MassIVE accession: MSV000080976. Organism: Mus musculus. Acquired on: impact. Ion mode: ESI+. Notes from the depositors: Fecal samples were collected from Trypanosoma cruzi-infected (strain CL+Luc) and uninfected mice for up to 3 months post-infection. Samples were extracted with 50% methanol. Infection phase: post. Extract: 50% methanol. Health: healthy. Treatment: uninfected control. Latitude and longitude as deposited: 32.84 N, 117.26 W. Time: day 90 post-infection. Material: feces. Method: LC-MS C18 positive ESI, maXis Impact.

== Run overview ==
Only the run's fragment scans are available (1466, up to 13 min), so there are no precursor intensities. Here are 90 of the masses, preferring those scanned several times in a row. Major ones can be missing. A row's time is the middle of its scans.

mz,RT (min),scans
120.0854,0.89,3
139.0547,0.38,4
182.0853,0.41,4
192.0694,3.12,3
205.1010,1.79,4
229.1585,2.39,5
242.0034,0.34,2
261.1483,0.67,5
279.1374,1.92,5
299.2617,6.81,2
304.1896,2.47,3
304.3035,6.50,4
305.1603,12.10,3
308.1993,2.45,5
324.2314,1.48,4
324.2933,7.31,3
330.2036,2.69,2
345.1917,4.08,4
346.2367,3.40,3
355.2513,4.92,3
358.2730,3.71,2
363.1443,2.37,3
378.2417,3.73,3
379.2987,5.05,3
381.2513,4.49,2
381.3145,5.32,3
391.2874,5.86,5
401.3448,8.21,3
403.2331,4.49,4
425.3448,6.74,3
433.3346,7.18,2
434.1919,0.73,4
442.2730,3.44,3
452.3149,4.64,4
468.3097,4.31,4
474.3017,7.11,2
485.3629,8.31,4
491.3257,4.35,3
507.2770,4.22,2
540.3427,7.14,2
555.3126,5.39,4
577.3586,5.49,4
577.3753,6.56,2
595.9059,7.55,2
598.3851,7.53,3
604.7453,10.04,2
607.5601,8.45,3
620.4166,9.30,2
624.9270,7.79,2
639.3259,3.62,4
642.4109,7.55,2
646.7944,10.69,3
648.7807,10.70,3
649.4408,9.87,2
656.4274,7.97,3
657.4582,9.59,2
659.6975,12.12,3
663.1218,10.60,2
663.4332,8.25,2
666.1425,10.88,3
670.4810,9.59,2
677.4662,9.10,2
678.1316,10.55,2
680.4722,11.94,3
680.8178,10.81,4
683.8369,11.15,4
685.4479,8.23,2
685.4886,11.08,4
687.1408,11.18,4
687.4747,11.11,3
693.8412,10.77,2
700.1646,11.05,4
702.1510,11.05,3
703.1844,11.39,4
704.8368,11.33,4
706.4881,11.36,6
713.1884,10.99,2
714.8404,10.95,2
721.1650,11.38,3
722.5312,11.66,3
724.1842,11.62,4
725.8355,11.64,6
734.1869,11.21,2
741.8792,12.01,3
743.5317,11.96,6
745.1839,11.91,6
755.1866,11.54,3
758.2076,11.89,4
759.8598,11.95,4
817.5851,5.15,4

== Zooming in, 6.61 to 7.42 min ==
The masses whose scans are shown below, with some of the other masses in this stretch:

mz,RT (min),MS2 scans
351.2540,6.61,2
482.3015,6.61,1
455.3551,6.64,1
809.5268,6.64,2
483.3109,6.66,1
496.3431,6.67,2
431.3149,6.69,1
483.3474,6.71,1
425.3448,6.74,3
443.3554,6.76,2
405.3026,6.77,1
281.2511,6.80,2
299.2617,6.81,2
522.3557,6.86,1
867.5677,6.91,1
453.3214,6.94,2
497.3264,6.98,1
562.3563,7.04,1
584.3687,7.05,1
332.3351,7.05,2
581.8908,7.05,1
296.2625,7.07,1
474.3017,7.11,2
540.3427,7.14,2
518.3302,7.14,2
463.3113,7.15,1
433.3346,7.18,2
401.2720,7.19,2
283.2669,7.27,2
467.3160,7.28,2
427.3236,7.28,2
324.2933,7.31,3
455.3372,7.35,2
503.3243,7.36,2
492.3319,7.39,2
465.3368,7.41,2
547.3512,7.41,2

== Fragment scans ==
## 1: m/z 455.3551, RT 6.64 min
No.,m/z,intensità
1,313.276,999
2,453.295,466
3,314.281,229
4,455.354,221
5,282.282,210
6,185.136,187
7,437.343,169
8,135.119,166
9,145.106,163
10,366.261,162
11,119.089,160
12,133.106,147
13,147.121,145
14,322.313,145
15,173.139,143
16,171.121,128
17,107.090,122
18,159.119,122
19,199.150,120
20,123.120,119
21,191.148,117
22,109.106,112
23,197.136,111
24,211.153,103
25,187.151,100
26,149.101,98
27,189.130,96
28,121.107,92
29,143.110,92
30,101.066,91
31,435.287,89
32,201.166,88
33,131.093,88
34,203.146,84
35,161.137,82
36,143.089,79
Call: Ion formula C30H47O3+; adduct and structure open.

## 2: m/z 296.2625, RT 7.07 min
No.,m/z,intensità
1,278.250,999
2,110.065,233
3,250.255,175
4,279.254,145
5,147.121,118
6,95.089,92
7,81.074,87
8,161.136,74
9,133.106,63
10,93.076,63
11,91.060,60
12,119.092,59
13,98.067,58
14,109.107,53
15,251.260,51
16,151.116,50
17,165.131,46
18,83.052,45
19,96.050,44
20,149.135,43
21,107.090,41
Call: Tentative composition C18H34NO2+. Confidence 0.78.
Peak assignments: 149.135: C11H17+ | 250.255: C17H32N+ loss of CH2O2 | 278.250: C18H32NO+ loss of H2O

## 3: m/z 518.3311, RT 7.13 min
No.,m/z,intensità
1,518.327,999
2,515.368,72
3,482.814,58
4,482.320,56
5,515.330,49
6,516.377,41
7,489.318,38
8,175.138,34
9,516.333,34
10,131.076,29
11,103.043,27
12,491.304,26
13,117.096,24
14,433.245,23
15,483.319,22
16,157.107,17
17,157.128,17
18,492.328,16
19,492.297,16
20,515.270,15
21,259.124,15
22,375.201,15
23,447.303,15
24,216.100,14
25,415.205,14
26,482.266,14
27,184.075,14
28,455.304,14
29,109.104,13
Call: Tentative composition C26H49NO7P+. A better scan would help confirm this.

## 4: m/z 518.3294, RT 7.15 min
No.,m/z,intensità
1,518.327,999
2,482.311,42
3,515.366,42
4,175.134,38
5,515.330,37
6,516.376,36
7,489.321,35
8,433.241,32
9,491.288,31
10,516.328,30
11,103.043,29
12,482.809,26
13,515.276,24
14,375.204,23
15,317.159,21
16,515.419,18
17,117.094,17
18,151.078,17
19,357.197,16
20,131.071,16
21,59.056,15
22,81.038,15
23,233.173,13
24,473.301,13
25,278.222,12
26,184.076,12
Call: Tentative composition C26H49NO7P+. A better scan would help confirm this.

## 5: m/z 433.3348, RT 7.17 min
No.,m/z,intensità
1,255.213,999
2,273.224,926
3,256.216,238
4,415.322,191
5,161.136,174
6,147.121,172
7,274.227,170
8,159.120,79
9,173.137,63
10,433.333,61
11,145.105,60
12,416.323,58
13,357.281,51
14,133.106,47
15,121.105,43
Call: Tentative composition C27H45O4+. A better scan would help confirm this. Confidence 0.89.
Peak assignments: 255.213: C19H27+ | 273.224: C19H29O+ | 357.281: C24H37O2+ loss of C3H8O2 | 415.322: C27H43O3+ loss of H2O | 433.333: C27H45O4+ (precursor)
Chance of each structure for C27H44O4 [M+H]+: CC1COC(C2(O)OC3CC4C5CCC6CC(O)CCC6(C)C5CCC4(C)C3C2C)C1 (0.17) | CC1COC2(OC3CC4C5CCC6CC(O)CCC6(C)C5CCC4(C)C3C2C)C(O)C1 (0.04) | Barbourgenin, CC1C2C(CC3C4CCC5CC(O)CCC5(C)C4CCC32C)OC12CCC(CO)CO2 (0.04) | other (0.75)

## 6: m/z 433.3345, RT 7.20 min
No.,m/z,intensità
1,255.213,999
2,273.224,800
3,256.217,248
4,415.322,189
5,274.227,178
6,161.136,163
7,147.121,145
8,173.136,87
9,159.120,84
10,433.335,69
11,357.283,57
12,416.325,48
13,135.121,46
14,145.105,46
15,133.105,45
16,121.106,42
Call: Tentative composition C27H45O4+. A better scan would help confirm this. Confidence 0.89.
Peak assignments: 255.213: C19H27+ | 273.224: C19H29O+ | 357.283: C24H37O2+ loss of C3H8O2 | 415.322: C27H43O3+ loss of H2O | 433.335: C27H45O4+ (precursor)
Chance of each structure for C27H44O4 [M+H]+: CC1COC(C2(O)OC3CC4C5CCC6CC(O)CCC6(C)C5CCC4(C)C3C2C)C1 (0.17) | CC1COC2(OC3CC4C5CCC6CC(O)CCC6(C)C5CCC4(C)C3C2C)C(O)C1 (0.04) | Barbourgenin, CC1C2C(CC3C4CCC5CC(O)CCC5(C)C4CCC32C)OC12CCC(CO)CO2 (0.04) | other (0.75)

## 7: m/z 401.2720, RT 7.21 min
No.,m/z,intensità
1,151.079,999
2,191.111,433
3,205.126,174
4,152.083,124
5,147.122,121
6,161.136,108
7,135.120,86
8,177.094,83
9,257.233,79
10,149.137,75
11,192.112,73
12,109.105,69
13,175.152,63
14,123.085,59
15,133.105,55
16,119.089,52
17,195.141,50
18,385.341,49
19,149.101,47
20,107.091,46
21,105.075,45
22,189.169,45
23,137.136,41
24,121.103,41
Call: Ion formula C25H37O4+; adduct and structure open. A better scan would help confirm this. Some main peaks are unassigned, so the spectrum may be mixed.

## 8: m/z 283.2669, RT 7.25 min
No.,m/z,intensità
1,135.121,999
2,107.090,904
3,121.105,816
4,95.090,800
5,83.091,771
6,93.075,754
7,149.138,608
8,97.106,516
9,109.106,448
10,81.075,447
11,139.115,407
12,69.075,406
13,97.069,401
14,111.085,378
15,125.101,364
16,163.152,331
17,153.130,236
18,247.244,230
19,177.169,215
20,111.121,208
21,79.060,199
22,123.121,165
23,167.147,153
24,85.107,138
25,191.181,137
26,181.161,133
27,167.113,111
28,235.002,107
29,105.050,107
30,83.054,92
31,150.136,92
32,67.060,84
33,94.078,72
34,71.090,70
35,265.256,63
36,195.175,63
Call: Tentative composition C18H35O2+. A better scan would help confirm this. Some main peaks are unassigned, so the spectrum may be mixed.

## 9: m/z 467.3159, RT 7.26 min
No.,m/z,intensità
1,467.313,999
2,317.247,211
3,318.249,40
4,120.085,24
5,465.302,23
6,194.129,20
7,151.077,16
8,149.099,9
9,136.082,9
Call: Tentative composition C28H44NaO4+. A better scan would help confirm this. Confidence 0.80.
Peak assignments: 149.099: C10H13O+ | 151.077: C9H11O2+ | 467.313: C28H44NaO4+ (precursor)

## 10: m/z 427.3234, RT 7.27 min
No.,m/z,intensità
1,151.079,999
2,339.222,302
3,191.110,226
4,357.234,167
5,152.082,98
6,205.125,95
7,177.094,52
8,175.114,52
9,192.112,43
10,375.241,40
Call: Likely formula C28H42O3 ([M+H]+, ion C28H43O3+). Some main peaks are unassigned, so the spectrum may be mixed.

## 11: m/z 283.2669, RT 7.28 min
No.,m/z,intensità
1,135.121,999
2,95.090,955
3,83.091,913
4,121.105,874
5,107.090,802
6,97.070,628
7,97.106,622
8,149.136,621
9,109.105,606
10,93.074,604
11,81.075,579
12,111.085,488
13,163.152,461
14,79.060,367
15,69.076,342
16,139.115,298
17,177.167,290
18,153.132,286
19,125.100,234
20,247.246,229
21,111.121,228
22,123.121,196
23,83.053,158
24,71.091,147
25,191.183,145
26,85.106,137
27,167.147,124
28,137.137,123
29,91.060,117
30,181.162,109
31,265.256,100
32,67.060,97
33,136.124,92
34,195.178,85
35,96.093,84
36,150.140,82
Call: Neutral losses: H2O to 265.256, 2 H2O to 247.246.

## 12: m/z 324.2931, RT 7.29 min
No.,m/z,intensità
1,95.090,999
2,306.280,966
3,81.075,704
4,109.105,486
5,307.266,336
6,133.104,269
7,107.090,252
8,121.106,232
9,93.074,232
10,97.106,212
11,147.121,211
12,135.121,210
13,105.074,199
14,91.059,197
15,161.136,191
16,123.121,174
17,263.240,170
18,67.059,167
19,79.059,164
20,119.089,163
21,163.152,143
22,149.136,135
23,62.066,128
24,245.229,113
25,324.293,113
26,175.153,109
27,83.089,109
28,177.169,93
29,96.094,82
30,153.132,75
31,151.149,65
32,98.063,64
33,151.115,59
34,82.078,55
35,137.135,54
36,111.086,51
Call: Tentative composition C20H38NO2+. A better scan would help confirm this. Some main peaks are unassigned, so the spectrum may be mixed.

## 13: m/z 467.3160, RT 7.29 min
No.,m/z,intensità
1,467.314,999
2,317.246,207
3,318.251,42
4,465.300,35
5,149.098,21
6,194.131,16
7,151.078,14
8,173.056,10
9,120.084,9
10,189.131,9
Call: Tentative composition C28H44NaO4+. A better scan would help confirm this. Confidence 0.80.
Peak assignments: 149.098: C10H13O+ | 151.078: C9H11O2+ | 317.246: C19H34NaO2+ | 467.314: C28H44NaO4+ (precursor)

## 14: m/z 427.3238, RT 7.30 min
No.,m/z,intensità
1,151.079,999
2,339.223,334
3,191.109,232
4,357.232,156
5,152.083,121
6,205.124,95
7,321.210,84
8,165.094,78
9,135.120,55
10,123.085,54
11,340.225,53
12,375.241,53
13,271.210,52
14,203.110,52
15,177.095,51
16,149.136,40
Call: Tentative composition C28H43O3+. Some main peaks are unassigned, so the spectrum may be mixed.

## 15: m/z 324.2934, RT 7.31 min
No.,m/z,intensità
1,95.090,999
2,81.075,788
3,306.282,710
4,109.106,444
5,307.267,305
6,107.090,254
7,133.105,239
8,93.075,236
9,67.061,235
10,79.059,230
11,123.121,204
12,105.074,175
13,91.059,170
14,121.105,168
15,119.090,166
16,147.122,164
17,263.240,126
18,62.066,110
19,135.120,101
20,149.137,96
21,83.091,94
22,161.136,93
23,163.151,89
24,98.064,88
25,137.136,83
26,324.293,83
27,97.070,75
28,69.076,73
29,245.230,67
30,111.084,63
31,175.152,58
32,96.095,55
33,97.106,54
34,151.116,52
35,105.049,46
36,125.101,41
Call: Tentative composition C20H38NO2+. A better scan would help confirm this. Some main peaks are unassigned, so the spectrum may be mixed.

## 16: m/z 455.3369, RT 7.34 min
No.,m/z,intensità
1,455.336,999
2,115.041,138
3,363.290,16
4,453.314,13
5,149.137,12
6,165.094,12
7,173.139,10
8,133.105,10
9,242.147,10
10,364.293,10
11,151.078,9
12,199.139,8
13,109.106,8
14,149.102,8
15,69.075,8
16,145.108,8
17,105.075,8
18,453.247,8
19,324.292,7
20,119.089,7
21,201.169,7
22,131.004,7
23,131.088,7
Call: Likely formula C24H48O6 ([M+Na]+, ion C24H48NaO6+). A better scan would help confirm this. Confidence 0.82.
Peak assignments: 115.041: C5H7O3+ | 151.078: C9H11O2+ | 165.094: C10H13O2+ | 455.336: C24H48NaO6+ (precursor)

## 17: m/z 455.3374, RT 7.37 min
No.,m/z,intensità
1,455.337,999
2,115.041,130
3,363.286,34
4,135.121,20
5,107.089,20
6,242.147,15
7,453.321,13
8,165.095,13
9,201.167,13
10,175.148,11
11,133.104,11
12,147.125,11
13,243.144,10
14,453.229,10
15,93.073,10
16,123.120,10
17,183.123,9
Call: Likely formula C24H48O6 ([M+Na]+, ion C24H48NaO6+). Confidence 0.93. Class: Fatty Acyls. A better scan would help confirm this.
Peak assignments: 115.041: C5H7O3+ | 201.167: C15H21+ | 455.337: C24H48NaO6+ (precursor)

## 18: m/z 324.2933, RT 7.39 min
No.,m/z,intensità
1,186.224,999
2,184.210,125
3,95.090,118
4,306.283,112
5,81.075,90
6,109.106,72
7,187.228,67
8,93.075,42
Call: Likely the lipid NAE 18:2 (C20H37NO2, [M+H]+). Confidence 0.86.
Peak assignments: 186.224: C12H28N+ | 306.283: C20H36NO+ loss of H2O

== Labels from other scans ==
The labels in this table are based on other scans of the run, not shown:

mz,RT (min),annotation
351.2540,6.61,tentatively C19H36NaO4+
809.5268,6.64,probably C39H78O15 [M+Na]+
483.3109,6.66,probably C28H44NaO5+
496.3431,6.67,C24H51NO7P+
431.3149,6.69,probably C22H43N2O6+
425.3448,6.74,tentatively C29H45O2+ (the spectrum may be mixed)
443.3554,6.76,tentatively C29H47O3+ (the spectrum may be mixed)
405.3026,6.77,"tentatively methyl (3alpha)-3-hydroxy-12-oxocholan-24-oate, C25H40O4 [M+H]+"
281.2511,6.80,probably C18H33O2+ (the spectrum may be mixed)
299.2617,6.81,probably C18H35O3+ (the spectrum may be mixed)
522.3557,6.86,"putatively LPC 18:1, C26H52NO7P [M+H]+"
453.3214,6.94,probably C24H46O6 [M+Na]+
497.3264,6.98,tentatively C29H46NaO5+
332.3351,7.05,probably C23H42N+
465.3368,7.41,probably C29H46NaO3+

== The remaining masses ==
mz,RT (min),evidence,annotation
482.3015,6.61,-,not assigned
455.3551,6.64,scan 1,probably C30H47O3+
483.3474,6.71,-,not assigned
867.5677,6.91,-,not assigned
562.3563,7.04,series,"probably a PEG-type polymer or detergent, one of a series with steps of C2H4O"
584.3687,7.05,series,"probably a PEG-type polymer or detergent, one of a series with steps of C2H4O"
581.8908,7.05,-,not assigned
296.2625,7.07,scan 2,tentatively C18H34NO2+
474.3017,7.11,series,"probably a PEG-type polymer or detergent, one of a series with steps of C2H4O"
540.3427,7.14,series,"probably a PEG-type polymer or detergent, one of a series with steps of C2H4O"
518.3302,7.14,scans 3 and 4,"tentatively C26H49NO7P+, in a PEG-type series, so probably a contaminant"
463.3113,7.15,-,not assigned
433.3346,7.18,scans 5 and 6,tentatively C27H45O4+
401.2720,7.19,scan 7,probably C25H37O4+ (the spectrum may be mixed)
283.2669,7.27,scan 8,tentatively C18H35O2+ (the spectrum may be mixed)
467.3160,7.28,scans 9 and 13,tentatively C28H44NaO4+
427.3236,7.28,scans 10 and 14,probably C28H42O3 [M+H]+ (the spectrum may be mixed)
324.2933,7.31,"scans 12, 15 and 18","likely NAE 18:2, C20H37NO2 [M+H]+"
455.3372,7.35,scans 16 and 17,probably C24H48O6 [M+Na]+
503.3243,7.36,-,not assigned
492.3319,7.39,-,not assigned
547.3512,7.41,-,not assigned